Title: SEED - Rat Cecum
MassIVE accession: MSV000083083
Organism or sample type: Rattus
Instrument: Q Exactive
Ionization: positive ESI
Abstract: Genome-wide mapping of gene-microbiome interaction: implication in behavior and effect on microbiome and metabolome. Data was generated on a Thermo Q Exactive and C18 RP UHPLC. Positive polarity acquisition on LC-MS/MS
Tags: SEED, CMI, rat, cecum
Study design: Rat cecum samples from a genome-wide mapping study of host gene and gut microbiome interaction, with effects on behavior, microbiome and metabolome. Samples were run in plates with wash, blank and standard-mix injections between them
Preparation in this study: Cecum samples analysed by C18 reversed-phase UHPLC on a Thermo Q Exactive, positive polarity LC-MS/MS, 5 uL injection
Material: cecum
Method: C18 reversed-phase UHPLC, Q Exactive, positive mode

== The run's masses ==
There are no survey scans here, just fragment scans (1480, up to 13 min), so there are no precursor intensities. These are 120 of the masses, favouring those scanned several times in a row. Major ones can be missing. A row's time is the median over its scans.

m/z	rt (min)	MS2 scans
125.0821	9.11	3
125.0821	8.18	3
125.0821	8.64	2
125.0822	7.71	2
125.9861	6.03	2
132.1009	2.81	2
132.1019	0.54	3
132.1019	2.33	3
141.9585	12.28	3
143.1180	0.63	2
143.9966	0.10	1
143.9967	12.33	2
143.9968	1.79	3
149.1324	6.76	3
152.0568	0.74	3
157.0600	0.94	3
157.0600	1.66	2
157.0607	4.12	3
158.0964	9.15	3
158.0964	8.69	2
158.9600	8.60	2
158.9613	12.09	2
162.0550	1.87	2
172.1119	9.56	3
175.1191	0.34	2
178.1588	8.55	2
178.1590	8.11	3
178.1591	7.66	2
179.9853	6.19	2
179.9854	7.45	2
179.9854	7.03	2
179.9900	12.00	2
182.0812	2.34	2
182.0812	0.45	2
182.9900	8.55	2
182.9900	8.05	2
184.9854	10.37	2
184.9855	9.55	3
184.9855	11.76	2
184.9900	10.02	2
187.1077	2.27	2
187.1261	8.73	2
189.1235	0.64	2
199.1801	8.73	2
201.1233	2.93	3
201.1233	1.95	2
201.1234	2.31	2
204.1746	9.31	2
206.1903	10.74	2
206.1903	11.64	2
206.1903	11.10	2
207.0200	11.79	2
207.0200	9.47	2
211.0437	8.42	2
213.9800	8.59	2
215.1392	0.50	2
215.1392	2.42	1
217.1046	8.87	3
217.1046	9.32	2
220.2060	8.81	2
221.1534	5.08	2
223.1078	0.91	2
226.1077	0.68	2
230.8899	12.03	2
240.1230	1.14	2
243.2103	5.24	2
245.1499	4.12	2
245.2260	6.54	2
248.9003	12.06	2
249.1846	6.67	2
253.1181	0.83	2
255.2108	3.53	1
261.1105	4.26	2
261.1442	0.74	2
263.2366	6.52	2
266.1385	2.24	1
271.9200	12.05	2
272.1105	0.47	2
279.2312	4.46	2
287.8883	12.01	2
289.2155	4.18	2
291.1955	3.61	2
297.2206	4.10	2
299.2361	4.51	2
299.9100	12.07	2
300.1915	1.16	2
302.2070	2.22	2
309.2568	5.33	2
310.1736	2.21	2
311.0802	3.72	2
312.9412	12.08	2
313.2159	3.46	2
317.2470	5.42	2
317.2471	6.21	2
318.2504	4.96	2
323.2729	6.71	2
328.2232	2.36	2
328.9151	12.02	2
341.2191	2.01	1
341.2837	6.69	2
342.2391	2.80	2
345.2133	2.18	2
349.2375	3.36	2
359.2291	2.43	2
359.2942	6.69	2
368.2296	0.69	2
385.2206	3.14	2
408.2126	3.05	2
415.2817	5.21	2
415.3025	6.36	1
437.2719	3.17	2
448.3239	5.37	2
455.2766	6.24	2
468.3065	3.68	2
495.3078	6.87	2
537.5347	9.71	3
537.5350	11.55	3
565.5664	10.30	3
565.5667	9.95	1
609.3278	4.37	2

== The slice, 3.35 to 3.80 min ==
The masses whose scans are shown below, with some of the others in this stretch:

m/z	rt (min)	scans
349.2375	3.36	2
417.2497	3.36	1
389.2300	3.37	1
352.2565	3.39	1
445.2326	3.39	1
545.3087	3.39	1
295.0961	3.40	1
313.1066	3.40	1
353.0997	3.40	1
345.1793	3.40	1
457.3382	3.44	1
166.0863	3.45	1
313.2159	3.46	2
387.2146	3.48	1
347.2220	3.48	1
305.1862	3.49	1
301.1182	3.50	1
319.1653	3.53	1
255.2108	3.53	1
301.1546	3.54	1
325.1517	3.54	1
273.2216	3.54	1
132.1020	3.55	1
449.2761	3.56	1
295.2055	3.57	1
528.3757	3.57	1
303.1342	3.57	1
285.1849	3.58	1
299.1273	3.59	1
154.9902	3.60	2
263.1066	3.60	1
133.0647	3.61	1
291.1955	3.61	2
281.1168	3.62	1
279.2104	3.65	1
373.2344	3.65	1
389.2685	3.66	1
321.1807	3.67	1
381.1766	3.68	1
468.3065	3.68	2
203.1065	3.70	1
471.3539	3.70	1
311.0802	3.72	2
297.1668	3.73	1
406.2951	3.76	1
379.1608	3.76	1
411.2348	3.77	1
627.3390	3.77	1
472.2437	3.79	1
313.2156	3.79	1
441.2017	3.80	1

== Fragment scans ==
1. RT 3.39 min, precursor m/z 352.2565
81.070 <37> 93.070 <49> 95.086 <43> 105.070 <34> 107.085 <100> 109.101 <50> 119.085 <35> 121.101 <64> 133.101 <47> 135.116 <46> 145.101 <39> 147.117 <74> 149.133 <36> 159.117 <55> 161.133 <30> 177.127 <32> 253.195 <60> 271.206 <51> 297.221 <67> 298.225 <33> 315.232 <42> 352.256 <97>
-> Fragments with one fitting formula: 149.133 C11H17+, 147.117 C11H15+, 145.101 C11H13+, 135.116 C10H15+, 133.101 C10H13+, 121.101 C9H13+, 119.085 C9H11+, 109.101 C8H13+, 107.085 C8H11+, 105.070 C8H9+, 95.086 C7H11+, 93.070 C7H9+, 81.070 C6H9+.

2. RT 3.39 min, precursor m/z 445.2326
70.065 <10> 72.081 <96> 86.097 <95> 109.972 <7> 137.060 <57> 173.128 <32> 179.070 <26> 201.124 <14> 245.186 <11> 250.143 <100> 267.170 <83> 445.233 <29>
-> [M+H]+ of C24H32N2O6; best candidate, uncertain: JBIR-94, COc1cc(CCC(=O)NCCCCNC(=O)CCc2ccc(O)c(OC)c2)ccc1O. Likely class: Phenols.
Ranked candidates for C24H32N2O6 [M+H]+:
  JBIR-94, COc1cc(CCC(=O)NCCCCNC(=O)CCc2ccc(O)c(OC)c2)ccc1O 0.61
  COc1ccc(CCC(=O)NCCCCNC(=O)CCc2ccc(OC)c(O)c2)cc1O (in silico) 0.03
  something else 0.36
Annotated peaks:
  445.233 C24H33N2O6+ precursor
  267.170 C14H23N2O3+
  250.143 C14H20NO3+
  245.186 C12H25N2O3+
  201.124 C9H17N2O3+
  179.070 C10H11O3+
  173.128 C8H17N2O2+
  137.060 C8H9O2+
  86.097 C5H12N+
  72.081 C4H10N+
  70.065 C4H8N+

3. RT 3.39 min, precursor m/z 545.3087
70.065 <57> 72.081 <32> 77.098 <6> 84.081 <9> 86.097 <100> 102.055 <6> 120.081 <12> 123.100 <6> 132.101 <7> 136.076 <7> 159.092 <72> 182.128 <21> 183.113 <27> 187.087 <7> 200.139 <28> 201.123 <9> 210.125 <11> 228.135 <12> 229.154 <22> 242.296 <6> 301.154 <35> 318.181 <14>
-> Likely formula C27H40N6O6 ([M+H]+, ion C27H41N6O6+).
Ranked candidates for C27H40N6O6 [M+H]+:
  CC(C)CC(NC(=O)C(Cc1c[nH]c2ccccc12)NC(=O)C(NC(=O)C(N)CCC(N)=O)C(C)C)C(=O)O (in silico) 0.11
  CCC(C)C(NC(=O)C(Cc1c[nH]c2ccccc12)NC(=O)C(NC(=O)C(N)CCC(N)=O)C(C)C)C(=O)O (in silico) 0.04
  something else 0.85
Annotated peaks:
  318.181 C17H24N3O3+
  301.154 C17H21N2O3+
  229.154 C11H21N2O3+
  228.135 C10H18N3O3+
  210.125 C12H18O3+•
  201.123 C9H17N2O3+
  200.139 C9H18N3O2+
  187.087 C11H11N2O+
  183.113 C9H15N2O2+
  182.128 C9H16N3O+
  159.092 C10H11N2+
  136.076 C8H10NO+
  120.081 C8H10N+
  102.055 C4H8NO2+
  86.097 C5H12N+
  84.081 C5H10N+
  72.081 C4H10N+
  70.065 C4H8N+

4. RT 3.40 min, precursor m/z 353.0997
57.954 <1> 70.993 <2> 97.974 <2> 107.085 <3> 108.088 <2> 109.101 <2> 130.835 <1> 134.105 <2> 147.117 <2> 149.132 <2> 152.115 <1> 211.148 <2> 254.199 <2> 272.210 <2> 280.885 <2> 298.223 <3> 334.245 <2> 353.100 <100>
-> Ion formula probably C18H18NaO6+. A better scan would help confirm this.

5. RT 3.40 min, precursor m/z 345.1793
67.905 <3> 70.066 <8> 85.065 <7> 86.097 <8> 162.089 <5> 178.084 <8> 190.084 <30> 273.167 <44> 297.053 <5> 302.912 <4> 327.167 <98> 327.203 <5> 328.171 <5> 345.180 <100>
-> Fragments with one fitting formula: 86.097 C5H12N+, 85.065 C5H9O+, 70.066 C4H8N+.

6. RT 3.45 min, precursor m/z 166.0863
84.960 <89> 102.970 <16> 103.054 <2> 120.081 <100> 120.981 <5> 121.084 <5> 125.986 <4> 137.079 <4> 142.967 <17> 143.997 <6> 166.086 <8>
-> [M+H]+ of C9H11NO2, probably Phenylalanine, NC(Cc1ccccc1)C(=O)O. Some main peaks are unassigned, so the spectrum may be mixed.

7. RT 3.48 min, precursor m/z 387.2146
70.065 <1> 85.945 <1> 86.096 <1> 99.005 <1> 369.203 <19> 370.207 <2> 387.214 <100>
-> Ion formula probably C21H32NaO5+. A better scan would help confirm this.
Annotated peaks:
  387.214 C21H32NaO5+ precursor
  369.203 C21H30NaO4+ (H2O lost)

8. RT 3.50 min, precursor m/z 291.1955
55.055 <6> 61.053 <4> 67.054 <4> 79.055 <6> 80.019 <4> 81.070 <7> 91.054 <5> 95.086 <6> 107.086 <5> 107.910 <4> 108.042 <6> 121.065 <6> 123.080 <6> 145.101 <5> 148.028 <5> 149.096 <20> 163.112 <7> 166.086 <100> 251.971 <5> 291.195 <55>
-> Ion formula probably C18H27O3+. Some main peaks are unassigned, so the spectrum may be mixed.

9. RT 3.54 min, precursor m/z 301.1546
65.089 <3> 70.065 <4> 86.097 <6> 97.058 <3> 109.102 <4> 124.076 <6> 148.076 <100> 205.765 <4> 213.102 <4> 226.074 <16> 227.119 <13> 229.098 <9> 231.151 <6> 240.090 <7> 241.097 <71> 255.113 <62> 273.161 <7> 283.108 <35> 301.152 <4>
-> Ion formula probably C17H21N2O3+.
Annotated peaks:
  301.152 C17H21N2O3+ precursor
  255.113 C15H15N2O2+ (C2H6O lost)
  241.097 C14H13N2O2+ (C3H8O lost)
  229.098 C13H13N2O2+ (C4H8O lost)
  227.119 C14H15N2O+ (C3H6O2 lost)
  226.074 C13H10N2O2+•
  213.102 C13H13N2O+ (C4H8O2 lost)
  148.076 C9H10NO+
  124.076 C7H10NO+
  109.102 C8H13+
  86.097 C5H12N+
  70.065 C4H8N+

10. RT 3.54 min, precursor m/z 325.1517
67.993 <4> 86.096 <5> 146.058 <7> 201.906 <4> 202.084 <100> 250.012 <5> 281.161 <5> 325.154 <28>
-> Likely formula C17H22N2O3 ([M+Na]+, ion C17H22N2NaO3+).
Annotated peaks:
  325.154 C17H22N2NaO3+ precursor
  202.084 C10H13NNaO2+
  146.058 C7H9NNaO+
  86.096 C5H12N+

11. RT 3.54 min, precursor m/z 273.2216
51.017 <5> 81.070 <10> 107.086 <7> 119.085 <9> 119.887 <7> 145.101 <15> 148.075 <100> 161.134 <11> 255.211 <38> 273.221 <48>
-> Ion formula C19H29O+; adduct and structure open.

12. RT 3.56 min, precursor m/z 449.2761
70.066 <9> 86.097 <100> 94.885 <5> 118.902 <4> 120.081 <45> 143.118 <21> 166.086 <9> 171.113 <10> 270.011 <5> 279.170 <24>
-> Likely formula C23H36N4O5 ([M+H]+, ion C23H37N4O5+). Likely class: Polypeptides.
Annotated peaks:
  279.170 C15H23N2O3+
  171.113 C8H15N2O2+
  166.086 C9H12NO2+
  143.118 C7H15N2O+
  120.081 C8H10N+
  86.097 C5H12N+
  70.066 C4H8N+

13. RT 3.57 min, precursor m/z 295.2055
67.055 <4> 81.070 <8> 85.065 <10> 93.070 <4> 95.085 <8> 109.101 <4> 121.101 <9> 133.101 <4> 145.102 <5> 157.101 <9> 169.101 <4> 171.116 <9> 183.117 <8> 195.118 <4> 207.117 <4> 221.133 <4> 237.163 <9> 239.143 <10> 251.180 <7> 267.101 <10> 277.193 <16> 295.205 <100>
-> Mass differences fit C4H8 to 239.143. Fragments with one fitting formula: 171.116 C13H15+, 169.101 C13H13+, 157.101 C12H13+, 145.102 C11H13+, 133.101 C10H13+, 121.101 C9H13+, 109.101 C8H13+, 95.085 C7H11+, 93.070 C7H9+, 85.065 C5H9O+, 81.070 C6H9+, 67.055 C5H7+.

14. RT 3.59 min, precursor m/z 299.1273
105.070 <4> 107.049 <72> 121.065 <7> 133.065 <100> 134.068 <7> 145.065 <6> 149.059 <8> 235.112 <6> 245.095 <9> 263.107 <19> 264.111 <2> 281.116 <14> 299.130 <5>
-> Neutral formula C18H18O4 ([M+H]+); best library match Enterolactone, SMILES O=C1OCC(Cc2cccc(O)c2)C1Cc1cccc(O)c1. (Furanoid lignans).
Annotated peaks:
  299.130 C18H19O4+ precursor
  281.116 C18H17O3+ (H2O lost)
  263.107 C18H15O2+ (2 H2O lost)
  245.095 C18H13O+ (3 H2O lost)
  235.112 C17H15O+ (CH2O2 + H2O lost)
  149.059 C9H9O2+
  145.065 C10H9O+
  133.065 C9H9O+
  121.065 C8H9O+
  107.049 C7H7O+
  105.070 C8H9+

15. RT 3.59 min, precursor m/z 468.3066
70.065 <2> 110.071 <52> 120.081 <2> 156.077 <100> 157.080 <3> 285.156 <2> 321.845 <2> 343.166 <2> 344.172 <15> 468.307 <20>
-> Ion formula C24H42N3O6+; adduct and structure open. Likely class: Carboxylic acids and derivatives. A better scan would help confirm this.
Annotated peaks:
  468.307 C24H42N3O6+ precursor
  156.077 C6H10N3O2+
  110.071 C5H8N3+

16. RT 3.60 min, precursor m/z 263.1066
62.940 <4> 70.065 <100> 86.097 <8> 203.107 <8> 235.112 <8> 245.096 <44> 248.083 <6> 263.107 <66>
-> Elutes with scan 14, and together they fit one molecule, C18H18O4, as [M+H]+ there and [M+H-2H2O]+ here. Without that clue: Mass differences fit H2O to 245.096. Fragments with one fitting formula: 86.097 C5H12N+, 70.065 C4H8N+. Commonly read as 70.065 (proline immonium), though other structures fit.

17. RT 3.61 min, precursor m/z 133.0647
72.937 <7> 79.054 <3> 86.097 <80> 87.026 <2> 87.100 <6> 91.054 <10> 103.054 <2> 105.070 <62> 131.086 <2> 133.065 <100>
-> Mass differences fit CO to 105.070, C2H2O to 91.054. Fragments with one fitting formula: 105.070 C8H9+, 91.054 C7H7+, 86.097 C5H12N+. Commonly read as 86.097 (leucine or isoleucine immonium), though other structures fit.

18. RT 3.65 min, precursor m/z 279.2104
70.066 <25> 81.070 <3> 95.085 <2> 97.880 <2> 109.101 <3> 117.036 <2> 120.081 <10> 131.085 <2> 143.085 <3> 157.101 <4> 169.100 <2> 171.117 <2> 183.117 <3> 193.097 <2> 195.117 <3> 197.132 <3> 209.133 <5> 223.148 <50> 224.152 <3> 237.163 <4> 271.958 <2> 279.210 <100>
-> Mass differences fit C4H8 to 223.148. Fragments with one fitting formula: 157.101 C12H13+, 143.085 C11H11+, 109.101 C8H13+, 81.070 C6H9+, 70.066 C4H8N+. Commonly read as 70.066 (proline immonium), though other structures fit.

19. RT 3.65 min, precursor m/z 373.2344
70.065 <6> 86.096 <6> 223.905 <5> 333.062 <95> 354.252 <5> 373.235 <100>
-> Ion formula probably C21H34NaO4+. A better scan would help confirm this.

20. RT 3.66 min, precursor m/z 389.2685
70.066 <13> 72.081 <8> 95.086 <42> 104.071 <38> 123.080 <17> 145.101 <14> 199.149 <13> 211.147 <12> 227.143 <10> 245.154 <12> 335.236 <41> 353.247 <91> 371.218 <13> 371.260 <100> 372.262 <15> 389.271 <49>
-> Mass differences fit 2 H2O to 353.247, 3 H2O to 335.236. Fragments with one fitting formula: 145.101 C11H13+, 123.080 C8H11O+, 104.071 C4H10NO2+, 95.086 C7H11+, 72.081 C4H10N+, 70.066 C4H8N+.

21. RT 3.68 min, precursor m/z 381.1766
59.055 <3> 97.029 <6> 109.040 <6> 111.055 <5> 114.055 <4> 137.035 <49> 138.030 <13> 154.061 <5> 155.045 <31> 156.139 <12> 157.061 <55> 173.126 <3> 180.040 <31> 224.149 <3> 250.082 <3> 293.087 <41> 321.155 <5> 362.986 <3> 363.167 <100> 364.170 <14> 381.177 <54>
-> Likely formula C17H24N4O6 ([M+H]+, ion C17H25N4O6+).
Annotated peaks:
  381.177 C17H25N4O6+ precursor
  363.167 C17H23N4O5+ (H2O lost)
  321.155 C15H21N4O4+ (C2H4O2 lost)
  293.087 C12H13N4O5+ (C5H12O lost)
  180.040 C7H6N3O3+
  157.061 C6H9N2O3+
  156.139 C9H18NO+
  155.045 C6H7N2O3+
  154.061 C6H8N3O2+
  138.030 C5H4N3O2+
  137.035 C6H5N2O2+
  114.055 C5H8NO2+
  111.055 C5H7N2O+
  109.040 C5H5N2O+
  97.029 C5H5O2+

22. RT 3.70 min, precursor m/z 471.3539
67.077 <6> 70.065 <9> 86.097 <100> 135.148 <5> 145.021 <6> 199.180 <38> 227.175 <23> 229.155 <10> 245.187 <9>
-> Ion formula C24H47N4O5+; adduct and structure open.
Annotated peaks:
  245.187 C12H25N2O3+
  229.155 C11H21N2O3+
  227.175 C12H23N2O2+
  199.180 C11H23N2O+
  86.097 C5H12N+
  70.065 C4H8N+

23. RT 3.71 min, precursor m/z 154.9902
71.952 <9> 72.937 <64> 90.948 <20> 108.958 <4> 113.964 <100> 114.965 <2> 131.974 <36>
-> Likely inorganic or metal-containing ion.

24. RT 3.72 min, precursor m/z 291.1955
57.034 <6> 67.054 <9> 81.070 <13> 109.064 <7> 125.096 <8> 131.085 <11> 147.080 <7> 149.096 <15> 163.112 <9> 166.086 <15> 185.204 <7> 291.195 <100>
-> Probably FA 18:5;O, C18H26O3, as [M+H]+.
Annotated peaks:
  291.195 C18H27O3+ precursor
  163.112 C11H15O+
  149.096 C10H13O+
  147.080 C10H11O+
  131.085 C10H11+
  125.096 C8H13O+
  109.064 C7H9O+
  81.070 C6H9+
  67.054 C5H7+
  57.034 C3H5O+

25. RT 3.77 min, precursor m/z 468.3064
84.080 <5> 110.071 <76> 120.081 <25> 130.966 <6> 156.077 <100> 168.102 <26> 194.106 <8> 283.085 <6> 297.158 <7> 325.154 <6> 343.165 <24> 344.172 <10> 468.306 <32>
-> Likely formula C24H41N3O6 ([M+H]+, ion C24H42N3O6+).
Ranked candidates for C24H41N3O6 [M+H]+:
  CCCCCCCCC1OOC(CCCCCCCC(=O)NC(Cc2cnc[nH]2)C(=O)O)O1 (in silico) 0.12
  something else 0.88
Annotated peaks:
  468.306 C24H42N3O6+ precursor
  168.102 C9H14NO2+
  156.077 C6H10N3O2+
  120.081 C8H10N+
  110.071 C5H8N3+
  84.080 C5H10N+

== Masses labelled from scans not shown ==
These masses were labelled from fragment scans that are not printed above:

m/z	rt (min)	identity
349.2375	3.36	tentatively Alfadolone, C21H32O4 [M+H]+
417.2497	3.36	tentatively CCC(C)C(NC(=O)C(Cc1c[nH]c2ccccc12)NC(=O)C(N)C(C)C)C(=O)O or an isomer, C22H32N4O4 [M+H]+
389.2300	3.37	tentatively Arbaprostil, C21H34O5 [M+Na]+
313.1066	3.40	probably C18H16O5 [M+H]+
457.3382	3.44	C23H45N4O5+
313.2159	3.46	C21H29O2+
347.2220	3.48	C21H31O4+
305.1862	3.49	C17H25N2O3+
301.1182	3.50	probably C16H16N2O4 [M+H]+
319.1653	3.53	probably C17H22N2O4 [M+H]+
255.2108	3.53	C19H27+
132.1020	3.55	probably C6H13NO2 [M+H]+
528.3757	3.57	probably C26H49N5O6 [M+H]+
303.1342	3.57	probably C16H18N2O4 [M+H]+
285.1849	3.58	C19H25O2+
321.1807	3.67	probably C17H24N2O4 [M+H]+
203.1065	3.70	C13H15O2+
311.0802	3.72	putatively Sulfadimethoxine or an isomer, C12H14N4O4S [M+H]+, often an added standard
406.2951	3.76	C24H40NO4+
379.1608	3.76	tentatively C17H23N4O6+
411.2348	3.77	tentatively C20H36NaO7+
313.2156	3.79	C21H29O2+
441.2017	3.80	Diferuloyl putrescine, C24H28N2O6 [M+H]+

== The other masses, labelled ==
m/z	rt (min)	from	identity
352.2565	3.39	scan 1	no label
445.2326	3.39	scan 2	tentatively JBIR-94, C24H32N2O6 [M+H]+
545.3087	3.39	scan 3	probably C27H40N6O6 [M+H]+
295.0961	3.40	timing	probably [M+H-H2O]+ of the molecule that gives 313.1066 (C18H16O5)
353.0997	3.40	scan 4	tentatively C18H18NaO6+
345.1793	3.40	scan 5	no label
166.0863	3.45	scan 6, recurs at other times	likely Phenylalanine, C9H11NO2 [M+H]+ (the spectrum may be mixed) (perhaps background, or a peak's tail)
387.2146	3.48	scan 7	tentatively C21H32NaO5+
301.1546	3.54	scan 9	tentatively C17H21N2O3+
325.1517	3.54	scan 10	probably C17H22N2O3 [M+Na]+
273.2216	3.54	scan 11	probably C19H29O+
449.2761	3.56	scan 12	probably C23H36N4O5 [M+H]+
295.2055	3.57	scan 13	no label
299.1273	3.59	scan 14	putatively Enterolactone, C18H18O4 [M+H]+
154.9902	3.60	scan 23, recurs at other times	probably an inorganic or metal-containing ion (perhaps background, or a peak's tail)
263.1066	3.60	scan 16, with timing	probably [M+H-2H2O]+ of the molecule that gives 299.1273 (putatively Enterolactone)
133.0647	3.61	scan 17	no label
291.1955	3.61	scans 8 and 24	likely FA 18:5;O, C18H26O3 [M+H]+
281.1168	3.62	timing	probably [M+H-H2O]+ of the molecule that gives 299.1273 (putatively Enterolactone)
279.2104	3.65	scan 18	no label
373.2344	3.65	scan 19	tentatively C21H34NaO4+
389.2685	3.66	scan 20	no label
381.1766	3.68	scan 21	probably C17H24N4O6 [M+H]+
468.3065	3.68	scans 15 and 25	probably C24H41N3O6 [M+H]+
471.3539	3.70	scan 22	C24H47N4O5+
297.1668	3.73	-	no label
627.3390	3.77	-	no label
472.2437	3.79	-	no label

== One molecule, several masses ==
- At 3.40 min, 2 masses probably come from one molecule, C18H16O5: 313.1066 [M+H]+ and 295.0961 [M+H-H2O]+.
- At 3.59 min, 3 masses probably come from one molecule, putatively Enterolactone (C18H18O4): 299.1273 [M+H]+, 281.1168 [M+H-H2O]+ and 263.1066 [M+H-2H2O]+.